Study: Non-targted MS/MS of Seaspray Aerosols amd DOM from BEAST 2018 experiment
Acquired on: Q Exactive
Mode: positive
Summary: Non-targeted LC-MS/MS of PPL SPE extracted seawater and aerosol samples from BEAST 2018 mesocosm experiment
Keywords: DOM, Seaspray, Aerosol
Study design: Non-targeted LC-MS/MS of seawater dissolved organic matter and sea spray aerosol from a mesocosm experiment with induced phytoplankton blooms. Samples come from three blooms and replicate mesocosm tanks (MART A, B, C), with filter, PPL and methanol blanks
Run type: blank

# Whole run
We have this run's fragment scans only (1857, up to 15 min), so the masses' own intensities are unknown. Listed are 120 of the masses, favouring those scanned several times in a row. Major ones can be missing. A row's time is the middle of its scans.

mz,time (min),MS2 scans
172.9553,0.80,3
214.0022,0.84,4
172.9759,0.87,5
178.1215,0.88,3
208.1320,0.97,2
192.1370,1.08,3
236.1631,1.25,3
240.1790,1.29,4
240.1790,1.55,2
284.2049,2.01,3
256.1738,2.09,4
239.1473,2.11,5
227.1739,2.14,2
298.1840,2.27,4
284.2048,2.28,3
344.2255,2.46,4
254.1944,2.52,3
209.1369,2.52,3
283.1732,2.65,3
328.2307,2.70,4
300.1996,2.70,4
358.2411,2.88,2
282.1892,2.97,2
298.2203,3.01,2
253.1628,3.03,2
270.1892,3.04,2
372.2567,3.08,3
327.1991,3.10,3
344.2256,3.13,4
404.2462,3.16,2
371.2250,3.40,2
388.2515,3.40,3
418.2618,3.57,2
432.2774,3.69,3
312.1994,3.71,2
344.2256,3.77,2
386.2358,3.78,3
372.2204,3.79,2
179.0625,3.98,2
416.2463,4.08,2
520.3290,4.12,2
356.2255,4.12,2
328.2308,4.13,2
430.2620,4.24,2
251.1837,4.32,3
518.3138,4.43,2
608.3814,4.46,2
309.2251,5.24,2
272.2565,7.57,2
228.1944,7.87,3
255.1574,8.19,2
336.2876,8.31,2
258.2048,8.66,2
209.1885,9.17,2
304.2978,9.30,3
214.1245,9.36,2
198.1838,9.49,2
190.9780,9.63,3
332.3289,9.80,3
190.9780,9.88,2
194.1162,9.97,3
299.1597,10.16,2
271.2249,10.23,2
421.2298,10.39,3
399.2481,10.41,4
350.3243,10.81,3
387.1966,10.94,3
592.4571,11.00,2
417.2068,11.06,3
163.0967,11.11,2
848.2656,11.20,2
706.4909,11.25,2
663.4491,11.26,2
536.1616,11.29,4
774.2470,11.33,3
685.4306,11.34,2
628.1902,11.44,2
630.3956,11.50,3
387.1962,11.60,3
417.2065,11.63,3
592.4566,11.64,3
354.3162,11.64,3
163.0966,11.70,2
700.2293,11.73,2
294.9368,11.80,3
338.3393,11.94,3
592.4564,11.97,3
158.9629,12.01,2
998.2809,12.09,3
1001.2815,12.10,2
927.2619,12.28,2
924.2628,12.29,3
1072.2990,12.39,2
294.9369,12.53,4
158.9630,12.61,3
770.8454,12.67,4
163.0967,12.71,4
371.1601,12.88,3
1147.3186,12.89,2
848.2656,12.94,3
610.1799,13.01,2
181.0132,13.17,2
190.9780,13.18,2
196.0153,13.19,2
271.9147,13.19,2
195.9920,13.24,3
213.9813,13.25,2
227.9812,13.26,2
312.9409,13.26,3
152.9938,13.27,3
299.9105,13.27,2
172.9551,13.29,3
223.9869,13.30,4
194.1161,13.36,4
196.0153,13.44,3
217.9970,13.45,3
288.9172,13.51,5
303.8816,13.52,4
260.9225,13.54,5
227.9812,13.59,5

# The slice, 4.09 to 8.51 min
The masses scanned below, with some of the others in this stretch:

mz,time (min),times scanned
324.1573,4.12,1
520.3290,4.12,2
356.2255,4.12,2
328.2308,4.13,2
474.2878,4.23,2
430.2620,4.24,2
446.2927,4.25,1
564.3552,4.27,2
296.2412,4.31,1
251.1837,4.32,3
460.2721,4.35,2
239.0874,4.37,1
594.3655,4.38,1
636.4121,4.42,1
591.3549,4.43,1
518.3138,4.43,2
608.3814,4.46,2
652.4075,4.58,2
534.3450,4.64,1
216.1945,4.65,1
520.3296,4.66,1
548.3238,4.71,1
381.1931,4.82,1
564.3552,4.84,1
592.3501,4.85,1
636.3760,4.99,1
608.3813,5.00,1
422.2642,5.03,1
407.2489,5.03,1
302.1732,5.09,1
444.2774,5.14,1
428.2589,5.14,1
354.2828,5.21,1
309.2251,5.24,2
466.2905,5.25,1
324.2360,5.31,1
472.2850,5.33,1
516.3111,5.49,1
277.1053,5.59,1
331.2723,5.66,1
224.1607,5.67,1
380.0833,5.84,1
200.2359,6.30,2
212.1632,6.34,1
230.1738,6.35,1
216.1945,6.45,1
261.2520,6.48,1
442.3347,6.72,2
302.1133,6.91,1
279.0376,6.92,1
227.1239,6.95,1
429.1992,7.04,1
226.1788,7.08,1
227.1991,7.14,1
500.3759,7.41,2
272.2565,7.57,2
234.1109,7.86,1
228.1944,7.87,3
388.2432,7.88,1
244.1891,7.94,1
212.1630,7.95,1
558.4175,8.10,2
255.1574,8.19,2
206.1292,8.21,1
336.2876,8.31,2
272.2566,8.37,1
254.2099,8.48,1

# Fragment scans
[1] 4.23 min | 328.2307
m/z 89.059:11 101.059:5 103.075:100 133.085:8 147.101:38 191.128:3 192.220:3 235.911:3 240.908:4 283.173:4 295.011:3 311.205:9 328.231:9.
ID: Tentatively COCCOCCOCCOCCOCCOCCOC or a related isomer (C14H30O7, [M+NH4]+). Estimated probability 0.51.
Fragment ions: 328.231: precursor | 311.205: C14H31O7+ | 147.101: C7H15O3+ | 133.085: C6H13O3+ | 103.075: C5H11O2+ | 101.059: C5H9O2+ | 89.059: C4H9O2+
Chance of each structure for C14H30O7 [M+NH4]+: COCCOCCOCCOCCOCCOCCOC: 0.32 | COCCOCCOCCOCCCOCCOCCO: 0.06 | OCCOCCOCCCOCCCOCCOCCO: 0.05 | none of these: 0.57

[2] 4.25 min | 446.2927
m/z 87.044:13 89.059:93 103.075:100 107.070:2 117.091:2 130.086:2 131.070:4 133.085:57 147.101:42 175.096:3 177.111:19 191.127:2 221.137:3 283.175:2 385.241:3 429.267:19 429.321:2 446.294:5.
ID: Likely nonaethylene glycol monomethyl ether, COCCOCCOCCOCCOCCOCCOCCOCCOCCO (C19H40O10, [M+NH4]+). Estimated probability 0.73.
Fragment ions: 446.294: precursor | 429.267: C19H41O10+ | 177.111: C8H17O4+ | 147.101: C7H15O3+ | 133.085: C6H13O3+ | 103.075: C5H11O2+ | 89.059: C4H9O2+ | 87.044: C4H7O2+
Chance of each structure for C19H40O10 [M+NH4]+: nonaethylene glycol monomethyl ether, COCCOCCOCCOCCOCCOCCOCCOCCOCCO: 0.73 | none of these: 0.27

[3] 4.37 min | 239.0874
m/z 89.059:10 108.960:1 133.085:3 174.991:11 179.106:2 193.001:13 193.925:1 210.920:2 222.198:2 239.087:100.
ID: Ion formula C10H16NaO5+; adduct and structure open. Another ion of the same compound would help confirm this.

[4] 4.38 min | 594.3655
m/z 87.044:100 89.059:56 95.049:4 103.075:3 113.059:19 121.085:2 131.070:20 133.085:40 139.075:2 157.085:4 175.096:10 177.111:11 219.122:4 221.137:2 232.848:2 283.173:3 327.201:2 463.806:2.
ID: C25H56NO14+; most likely C25H52O14 as [M+NH4]+. No structure assigned. Estimated probability 0.80.
Fragment ions: 219.122: C10H19O5+ | 177.111: C8H17O4+ | 175.096: C8H15O4+ | 157.085: C8H13O3+ | 133.085: C6H13O3+ | 131.070: C6H11O3+ | 113.059: C6H9O2+ | 95.049: C6H7O+ | 89.059: C4H9O2+ | 87.044: C4H7O2+

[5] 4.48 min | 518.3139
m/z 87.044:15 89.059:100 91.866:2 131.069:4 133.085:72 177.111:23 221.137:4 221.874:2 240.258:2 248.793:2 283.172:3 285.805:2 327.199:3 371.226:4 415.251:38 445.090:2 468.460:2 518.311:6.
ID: C22H48NO12+; most likely C22H44O12 as [M+NH4]+. No structure assigned. Estimated probability 0.85.
Fragment ions: 518.311: precursor | 415.251: C18H39O10+ | 371.226: C16H35O9+ | 221.137: C10H21O5+ | 177.111: C8H17O4+ | 133.085: C6H13O3+ | 131.069: C6H11O3+ | 89.059: C4H9O2+ | 87.044: C4H7O2+
Chance of each structure: COC(=O)CCOCCOCCOCCOCCOCCOCCOCCOCCOCCO as [M+NH4]+: 0.23 | NOCCOCCOCCOCCOCCOCCOCCOCCOCCOCCOCCO as [M+H]+: 0.22 | none of these: 0.55

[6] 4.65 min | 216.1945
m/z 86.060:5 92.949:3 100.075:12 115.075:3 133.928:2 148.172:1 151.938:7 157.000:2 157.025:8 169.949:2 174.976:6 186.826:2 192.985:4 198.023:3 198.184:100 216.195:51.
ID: Best ion formula, uncertain: C12H26NO2+. This spectrum alone may not be enough to confirm it. Estimated probability 0.84.
Fragment ions: 216.195: precursor | 198.184: C12H24NO+ | 100.075: C5H10NO+ | 86.060: C4H8NO+

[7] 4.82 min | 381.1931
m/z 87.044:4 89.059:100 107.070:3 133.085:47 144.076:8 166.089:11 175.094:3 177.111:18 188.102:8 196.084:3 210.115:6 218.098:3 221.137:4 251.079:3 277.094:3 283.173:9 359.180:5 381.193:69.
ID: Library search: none. No formula scored well.

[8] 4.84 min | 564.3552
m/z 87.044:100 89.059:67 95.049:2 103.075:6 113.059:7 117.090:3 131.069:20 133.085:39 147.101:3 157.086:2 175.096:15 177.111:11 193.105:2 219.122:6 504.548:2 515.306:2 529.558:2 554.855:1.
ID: Likely dodecaethylene glycol, OCCOCCOCCOCCOCCOCCOCCOCCOCCOCCOCCOCCO (C24H50O13, [M+NH4]+). Estimated probability 0.85. Likely class: Organooxygen compounds.
Fragment ions: 219.122: C10H19O5+ | 177.111: C8H17O4+ | 175.096: C8H15O4+ | 133.085: C6H13O3+ | 131.069: C6H11O3+ | 113.059: C6H9O2+ | 103.075: C5H11O2+ | 89.059: C4H9O2+ | 87.044: C4H7O2+
Chance of each structure for C24H50O13 [M+NH4]+: dodecaethylene glycol, OCCOCCOCCOCCOCCOCCOCCOCCOCCOCCOCCOCCO: 0.85 | none of these: 0.15

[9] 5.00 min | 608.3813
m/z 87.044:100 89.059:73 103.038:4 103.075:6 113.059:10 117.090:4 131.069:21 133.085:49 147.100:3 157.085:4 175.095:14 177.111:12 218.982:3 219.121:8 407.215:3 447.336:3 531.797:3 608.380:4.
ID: Likely HO-PEG13-OH, OCCOCCOCCOCCOCCOCCOCCOCCOCCOCCOCCOCCOCCO (C26H54O14, [M+NH4]+). Estimated probability 0.78. Likely class: Organooxygen compounds.
Fragment ions: 608.380: precursor | 219.121: C10H19O5+ | 177.111: C8H17O4+ | 175.095: C8H15O4+ | 133.085: C6H13O3+ | 131.069: C6H11O3+ | 117.090: C6H13O2+ | 113.059: C6H9O2+ | 103.075: C5H11O2+ | 89.059: C4H9O2+ | 87.044: C4H7O2+
Chance of each structure for C26H54O14 [M+NH4]+: HO-PEG13-OH, OCCOCCOCCOCCOCCOCCOCCOCCOCCOCCOCCOCCOCCO: 0.78 | none of these: 0.22

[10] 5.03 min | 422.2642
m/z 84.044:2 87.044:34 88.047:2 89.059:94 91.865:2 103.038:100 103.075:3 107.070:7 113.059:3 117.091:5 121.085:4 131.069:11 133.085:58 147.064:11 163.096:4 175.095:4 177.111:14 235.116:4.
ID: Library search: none. Tentative formulas, best first: C20H41NO6P+, score 0.69. The first would be C20H40NO6P as [M+H]+. Under C20H41NO6P+: assigned ions: 133.085 C6H13O3+, 131.069 C6H11O3+, 121.085 C5H13O3+, 117.091 C6H13O2+, 107.070 C4H11O3+, 103.038 C4H7O3+, 89.059 C4H9O2+, 87.044 C4H7O2+.

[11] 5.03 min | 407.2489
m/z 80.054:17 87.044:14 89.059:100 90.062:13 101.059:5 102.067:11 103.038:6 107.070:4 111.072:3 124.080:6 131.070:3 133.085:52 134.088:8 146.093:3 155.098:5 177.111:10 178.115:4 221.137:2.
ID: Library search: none. No formula scored well.

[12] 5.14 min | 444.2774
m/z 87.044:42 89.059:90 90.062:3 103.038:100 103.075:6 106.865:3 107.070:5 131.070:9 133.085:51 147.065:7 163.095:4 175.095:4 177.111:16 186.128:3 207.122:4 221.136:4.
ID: C19H42NO10+; most likely C19H38O10 as [M+NH4]+. No structure assigned. Estimated probability 0.87.
Fragment ions: 177.111: C8H17O4+ | 147.065: C6H11O4+ | 133.085: C6H13O3+ | 131.070: C6H11O3+ | 107.070: C4H11O3+ | 103.075: C5H11O2+ | 103.038: C4H7O3+ | 89.059: C4H9O2+ | 87.044: C4H7O2+
Chance of each structure for C19H38O10 [M+NH4]+: COCCOCCOCCOCCOCCOCCOCCOCCC(=O)OC: 0.14 | OCCOCCOCCOCCOCCOCCOCCOCCOCC1CO1: 0.05 | none of these: 0.81

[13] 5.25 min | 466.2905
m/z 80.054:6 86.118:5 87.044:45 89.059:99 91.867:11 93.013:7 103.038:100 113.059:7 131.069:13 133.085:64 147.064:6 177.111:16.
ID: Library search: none. Tentative formulas, best first: C22H45NO7P+, score 0.43.

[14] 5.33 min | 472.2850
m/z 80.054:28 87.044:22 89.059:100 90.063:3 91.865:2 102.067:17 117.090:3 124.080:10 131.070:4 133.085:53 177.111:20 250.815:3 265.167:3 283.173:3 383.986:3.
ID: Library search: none. Tentative formulas, best first: C22H43NNaO8+, score 0.59. The first would be C22H43NO8 as [M+Na]+. Under C22H43NNaO8+: fragment formulas: 177.111 C8H17O4+, 133.085 C6H13O3+, 131.070 C6H11O3+, 89.059 C4H9O2+, 87.044 C4H7O2+.

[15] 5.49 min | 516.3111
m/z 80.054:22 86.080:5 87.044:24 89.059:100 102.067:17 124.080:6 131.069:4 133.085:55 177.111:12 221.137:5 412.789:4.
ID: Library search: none. Tentative formulas, best first: C24H47NNaO9+, score 0.55. The first would be C24H47NO9 as [M+Na]+. Under C24H47NNaO9+: peaks explained: 221.137 C10H21O5+, 177.111 C8H17O4+, 133.085 C6H13O3+, 131.069 C6H11O3+, 89.059 C4H9O2+, 87.044 C4H7O2+.

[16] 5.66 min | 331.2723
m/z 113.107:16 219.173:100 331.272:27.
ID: C21H35N2O+; most likely C21H34N2O as [M+H]+. No structure assigned. Estimated probability 0.72. Likely class: Benzene and substituted derivatives.
Fragment ions: 331.272: precursor | 219.173: C15H23O+ | 113.107: C6H13N2+

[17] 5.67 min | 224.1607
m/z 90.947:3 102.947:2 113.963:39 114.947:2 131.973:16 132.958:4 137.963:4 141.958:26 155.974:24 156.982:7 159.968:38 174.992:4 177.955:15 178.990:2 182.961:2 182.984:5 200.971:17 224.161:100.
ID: Ion formula C11H23NNaO2+; adduct and structure open. Another ion of the same compound would help confirm this. Some main peaks are unassigned, so the spectrum may be mixed.

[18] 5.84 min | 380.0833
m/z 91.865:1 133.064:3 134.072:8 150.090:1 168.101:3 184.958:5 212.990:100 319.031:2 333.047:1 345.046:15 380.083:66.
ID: Best ion formula, uncertain: C18H23BrNO3+. Estimated probability 0.77.
Fragment ions: 380.083: precursor | 345.046: C18H18BrO2+ | 212.990: C9H10BrO+ | 184.958: C7H6BrO+

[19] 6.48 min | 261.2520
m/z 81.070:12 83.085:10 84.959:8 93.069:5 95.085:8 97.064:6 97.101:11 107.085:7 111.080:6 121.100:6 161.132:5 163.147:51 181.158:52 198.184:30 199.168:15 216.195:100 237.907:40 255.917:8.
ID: Best ion formula, uncertain: C14H33N2O2+. Estimated probability 0.53.
Fragment ions: 216.195: C12H26NO2+ | 198.184: C12H24NO+ | 121.100: C9H13+ | 111.080: C7H11O+ | 107.085: C8H11+ | 97.101: C7H13+ | 97.064: C6H9O+ | 95.085: C7H11+ | 93.069: C7H9+ | 83.085: C6H11+ | 81.070: C6H9+

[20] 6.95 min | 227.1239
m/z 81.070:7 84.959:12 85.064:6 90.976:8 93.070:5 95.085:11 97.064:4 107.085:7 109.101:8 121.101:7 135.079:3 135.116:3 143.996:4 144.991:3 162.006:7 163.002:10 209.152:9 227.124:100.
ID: Best ion formula, uncertain: C10H20NaO4+. This spectrum alone may not be enough to confirm it.

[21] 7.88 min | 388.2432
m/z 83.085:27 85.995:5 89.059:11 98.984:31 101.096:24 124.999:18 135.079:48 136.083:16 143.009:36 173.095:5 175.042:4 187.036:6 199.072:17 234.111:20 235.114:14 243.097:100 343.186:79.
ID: C16H39NO7P+; most likely C16H35O7P as [M+NH4]+. No structure assigned. Estimated probability 0.81. Likely class: Organic phosphoric acids and derivatives.
Fragment ions: 343.186: C14H32O7P+ | 243.097: C8H20O6P+ | 199.072: C6H16O5P+ | 187.036: C4H12O6P+ | 173.095: C12H13O+ | 143.009: C2H8O5P+ | 135.079: C9H11O+ | 124.999: C2H6O4P+ | 101.096: C6H13O+ | 98.984: H4O4P+ | 89.059: C4H9O2+ | 83.085: C6H11+
Chance of each structure for C16H35O7P [M+NH4]+: CCCCOCCOP(=O)(OCCOCC)OCCOCCCC (in silico): 0.10 | none of these: 0.90

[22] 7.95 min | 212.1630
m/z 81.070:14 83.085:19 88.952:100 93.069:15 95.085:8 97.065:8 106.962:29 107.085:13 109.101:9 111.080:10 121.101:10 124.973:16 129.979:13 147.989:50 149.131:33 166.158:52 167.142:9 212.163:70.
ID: Best ion formula, uncertain: C12H22NO2+. This spectrum alone may not be enough to confirm it.

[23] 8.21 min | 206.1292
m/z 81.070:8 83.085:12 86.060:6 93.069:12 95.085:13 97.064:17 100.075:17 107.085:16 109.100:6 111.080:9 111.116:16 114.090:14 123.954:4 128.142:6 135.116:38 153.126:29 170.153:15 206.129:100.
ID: Best ion formula, uncertain: C10H21ClNO+. Estimated probability 0.80.
Fragment ions: 206.129: precursor | 170.153: C10H20NO+ | 128.142: C8H18N+ | 114.090: C6H12NO+ | 111.116: C8H15+ | 111.080: C7H11O+ | 109.100: C8H13+ | 107.085: C8H11+ | 100.075: C5H10NO+ | 97.064: C6H9O+ | 95.085: C7H11+ | 93.069: C7H9+ | 86.060: C4H8NO+ | 83.085: C6H11+ | 81.070: C6H9+

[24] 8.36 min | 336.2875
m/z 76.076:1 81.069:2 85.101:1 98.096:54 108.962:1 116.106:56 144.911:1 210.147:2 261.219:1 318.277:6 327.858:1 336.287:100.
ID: C21H38NO2+; most likely C21H37NO2 as [M+H]+. No structure assigned. Estimated probability 0.97.
Fragment ions: 336.287: precursor | 318.277: C21H36NO+ | 116.106: C6H14NO+ | 98.096: C6H12N+

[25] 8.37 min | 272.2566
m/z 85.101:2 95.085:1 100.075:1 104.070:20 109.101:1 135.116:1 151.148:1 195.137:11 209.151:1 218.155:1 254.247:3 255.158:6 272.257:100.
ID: Ion formula C16H34NO2+; adduct and structure open. Estimated probability 0.96.
Fragment ions: 272.257: precursor | 254.247: C16H32NO+ | 104.070: C4H10NO2+ | 95.085: C7H11+ | 85.101: C6H13+
Chance of each structure for C16H33NO2 [M+H]+: 2-(Dodecyldimethylammonio)acetate, CCCCCCCCCCCC[N+](C)(C)CC(=O)[O-]: 0.40 | none of these: 0.60

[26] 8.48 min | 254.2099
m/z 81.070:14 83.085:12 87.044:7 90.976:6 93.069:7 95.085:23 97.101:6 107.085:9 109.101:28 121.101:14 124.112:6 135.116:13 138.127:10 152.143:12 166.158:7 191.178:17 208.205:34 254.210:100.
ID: Ion formula C15H28NO2+; adduct and structure open. Estimated probability 0.99.
Fragment ions: 254.210: precursor | 208.205: C14H26N+ | 191.178: C14H23+ | 166.158: C11H20N+ | 152.143: C10H18N+ | 138.127: C9H16N+ | 135.116: C10H15+ | 124.112: C8H14N+ | 121.101: C9H13+ | 109.101: C8H13+ | 107.085: C8H11+ | 97.101: C7H13+ | 95.085: C7H11+ | 93.069: C7H9+ | 87.044: C4H7O2+ | 83.085: C6H11+ | 81.070: C6H9+

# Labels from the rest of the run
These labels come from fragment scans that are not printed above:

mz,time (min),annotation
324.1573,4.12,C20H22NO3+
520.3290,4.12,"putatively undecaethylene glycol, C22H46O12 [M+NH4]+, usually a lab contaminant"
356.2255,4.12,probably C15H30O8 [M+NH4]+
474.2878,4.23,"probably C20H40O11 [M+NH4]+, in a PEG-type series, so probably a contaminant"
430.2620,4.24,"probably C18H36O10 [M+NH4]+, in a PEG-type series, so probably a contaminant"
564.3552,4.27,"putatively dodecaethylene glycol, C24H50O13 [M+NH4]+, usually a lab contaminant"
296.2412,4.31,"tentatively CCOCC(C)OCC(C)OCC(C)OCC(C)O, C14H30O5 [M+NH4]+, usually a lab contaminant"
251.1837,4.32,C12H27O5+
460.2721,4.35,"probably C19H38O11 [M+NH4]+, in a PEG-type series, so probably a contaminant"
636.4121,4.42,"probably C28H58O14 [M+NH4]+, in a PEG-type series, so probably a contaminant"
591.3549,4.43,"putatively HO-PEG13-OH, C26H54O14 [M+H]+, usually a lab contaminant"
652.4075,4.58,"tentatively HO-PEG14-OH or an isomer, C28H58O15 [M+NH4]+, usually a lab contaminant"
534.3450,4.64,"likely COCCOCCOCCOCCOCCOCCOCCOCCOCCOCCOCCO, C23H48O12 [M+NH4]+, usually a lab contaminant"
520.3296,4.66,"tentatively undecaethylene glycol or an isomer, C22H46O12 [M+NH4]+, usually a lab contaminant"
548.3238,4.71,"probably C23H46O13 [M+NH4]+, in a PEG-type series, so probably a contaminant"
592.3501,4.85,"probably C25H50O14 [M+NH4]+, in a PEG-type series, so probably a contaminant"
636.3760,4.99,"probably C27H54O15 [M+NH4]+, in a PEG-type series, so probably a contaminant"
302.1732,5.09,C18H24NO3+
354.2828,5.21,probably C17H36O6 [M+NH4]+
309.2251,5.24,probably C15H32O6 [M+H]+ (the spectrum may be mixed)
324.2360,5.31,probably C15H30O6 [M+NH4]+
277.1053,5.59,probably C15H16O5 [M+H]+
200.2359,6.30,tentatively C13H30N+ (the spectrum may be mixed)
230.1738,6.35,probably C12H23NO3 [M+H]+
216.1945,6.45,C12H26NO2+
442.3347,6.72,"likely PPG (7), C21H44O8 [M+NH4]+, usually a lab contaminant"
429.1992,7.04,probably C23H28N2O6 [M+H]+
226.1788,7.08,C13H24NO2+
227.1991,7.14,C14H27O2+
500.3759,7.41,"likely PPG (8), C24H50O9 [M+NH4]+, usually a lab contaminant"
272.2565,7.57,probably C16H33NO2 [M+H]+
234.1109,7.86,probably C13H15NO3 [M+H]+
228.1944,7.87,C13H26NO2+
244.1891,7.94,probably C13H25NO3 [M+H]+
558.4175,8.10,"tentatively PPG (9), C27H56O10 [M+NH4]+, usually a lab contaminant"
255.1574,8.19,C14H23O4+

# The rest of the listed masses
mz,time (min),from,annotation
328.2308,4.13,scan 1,"tentatively COCCOCCOCCOCCOCCOCCOC or an isomer, C14H30O7 [M+NH4]+, usually a lab contaminant"
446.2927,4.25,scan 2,"likely nonaethylene glycol monomethyl ether, C19H40O10 [M+NH4]+, usually a lab contaminant"
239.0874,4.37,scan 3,probably C10H16NaO5+
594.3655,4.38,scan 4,"probably C25H52O14 [M+NH4]+, in a PEG-type series, so probably a contaminant"
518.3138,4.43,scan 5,"probably C22H44O12 [M+NH4]+, in a PEG-type series, so probably a contaminant"
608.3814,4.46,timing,"probably [M+NH4]+ of the molecule that gives 591.3549 (putatively HO-PEG13-OH), usually a lab contaminant"
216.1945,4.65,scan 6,tentatively C12H26NO2+
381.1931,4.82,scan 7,unknown
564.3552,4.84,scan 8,"likely dodecaethylene glycol, C24H50O13 [M+NH4]+, usually a lab contaminant"
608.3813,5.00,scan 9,"likely HO-PEG13-OH, C26H54O14 [M+NH4]+, usually a lab contaminant"
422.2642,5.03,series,"probably an ethoxylated polymer, one of a series 44.026 Da apart in neutral mass"
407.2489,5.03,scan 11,unknown
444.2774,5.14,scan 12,"probably C19H38O10 [M+NH4]+, in a PEG-type series, so probably a contaminant"
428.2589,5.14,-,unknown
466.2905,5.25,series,"probably an ethoxylated polymer, one of a series 44.026 Da apart in neutral mass"
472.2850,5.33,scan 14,unknown
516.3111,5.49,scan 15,unknown
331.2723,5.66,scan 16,probably C21H34N2O [M+H]+
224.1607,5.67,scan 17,probably C11H23NNaO2+ (the spectrum may be mixed)
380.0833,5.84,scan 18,tentatively C18H23BrNO3+
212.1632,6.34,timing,probably [M+H-H2O]+ of the molecule that gives 230.1738 (C12H23NO3)
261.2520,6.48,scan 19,tentatively C14H33N2O2+
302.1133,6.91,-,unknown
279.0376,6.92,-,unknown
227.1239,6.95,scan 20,tentatively C10H20NaO4+
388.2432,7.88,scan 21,probably C16H35O7P [M+NH4]+
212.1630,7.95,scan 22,tentatively C12H22NO2+
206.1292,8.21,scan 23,tentatively C10H21ClNO+
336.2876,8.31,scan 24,probably C21H37NO2 [M+H]+
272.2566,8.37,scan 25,C16H34NO2+
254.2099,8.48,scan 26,C15H28NO2+

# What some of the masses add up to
- At 4.43 min, 2 masses probably come from one molecule, putatively HO-PEG13-OH (C26H54O14), usually a lab contaminant: 591.3549 [M+H]+ and 608.3814 [M+NH4]+.
- At 6.35 min, 2 masses probably come from one molecule, C12H23NO3: 230.1738 [M+H]+ and 212.1632 [M+H-H2O]+.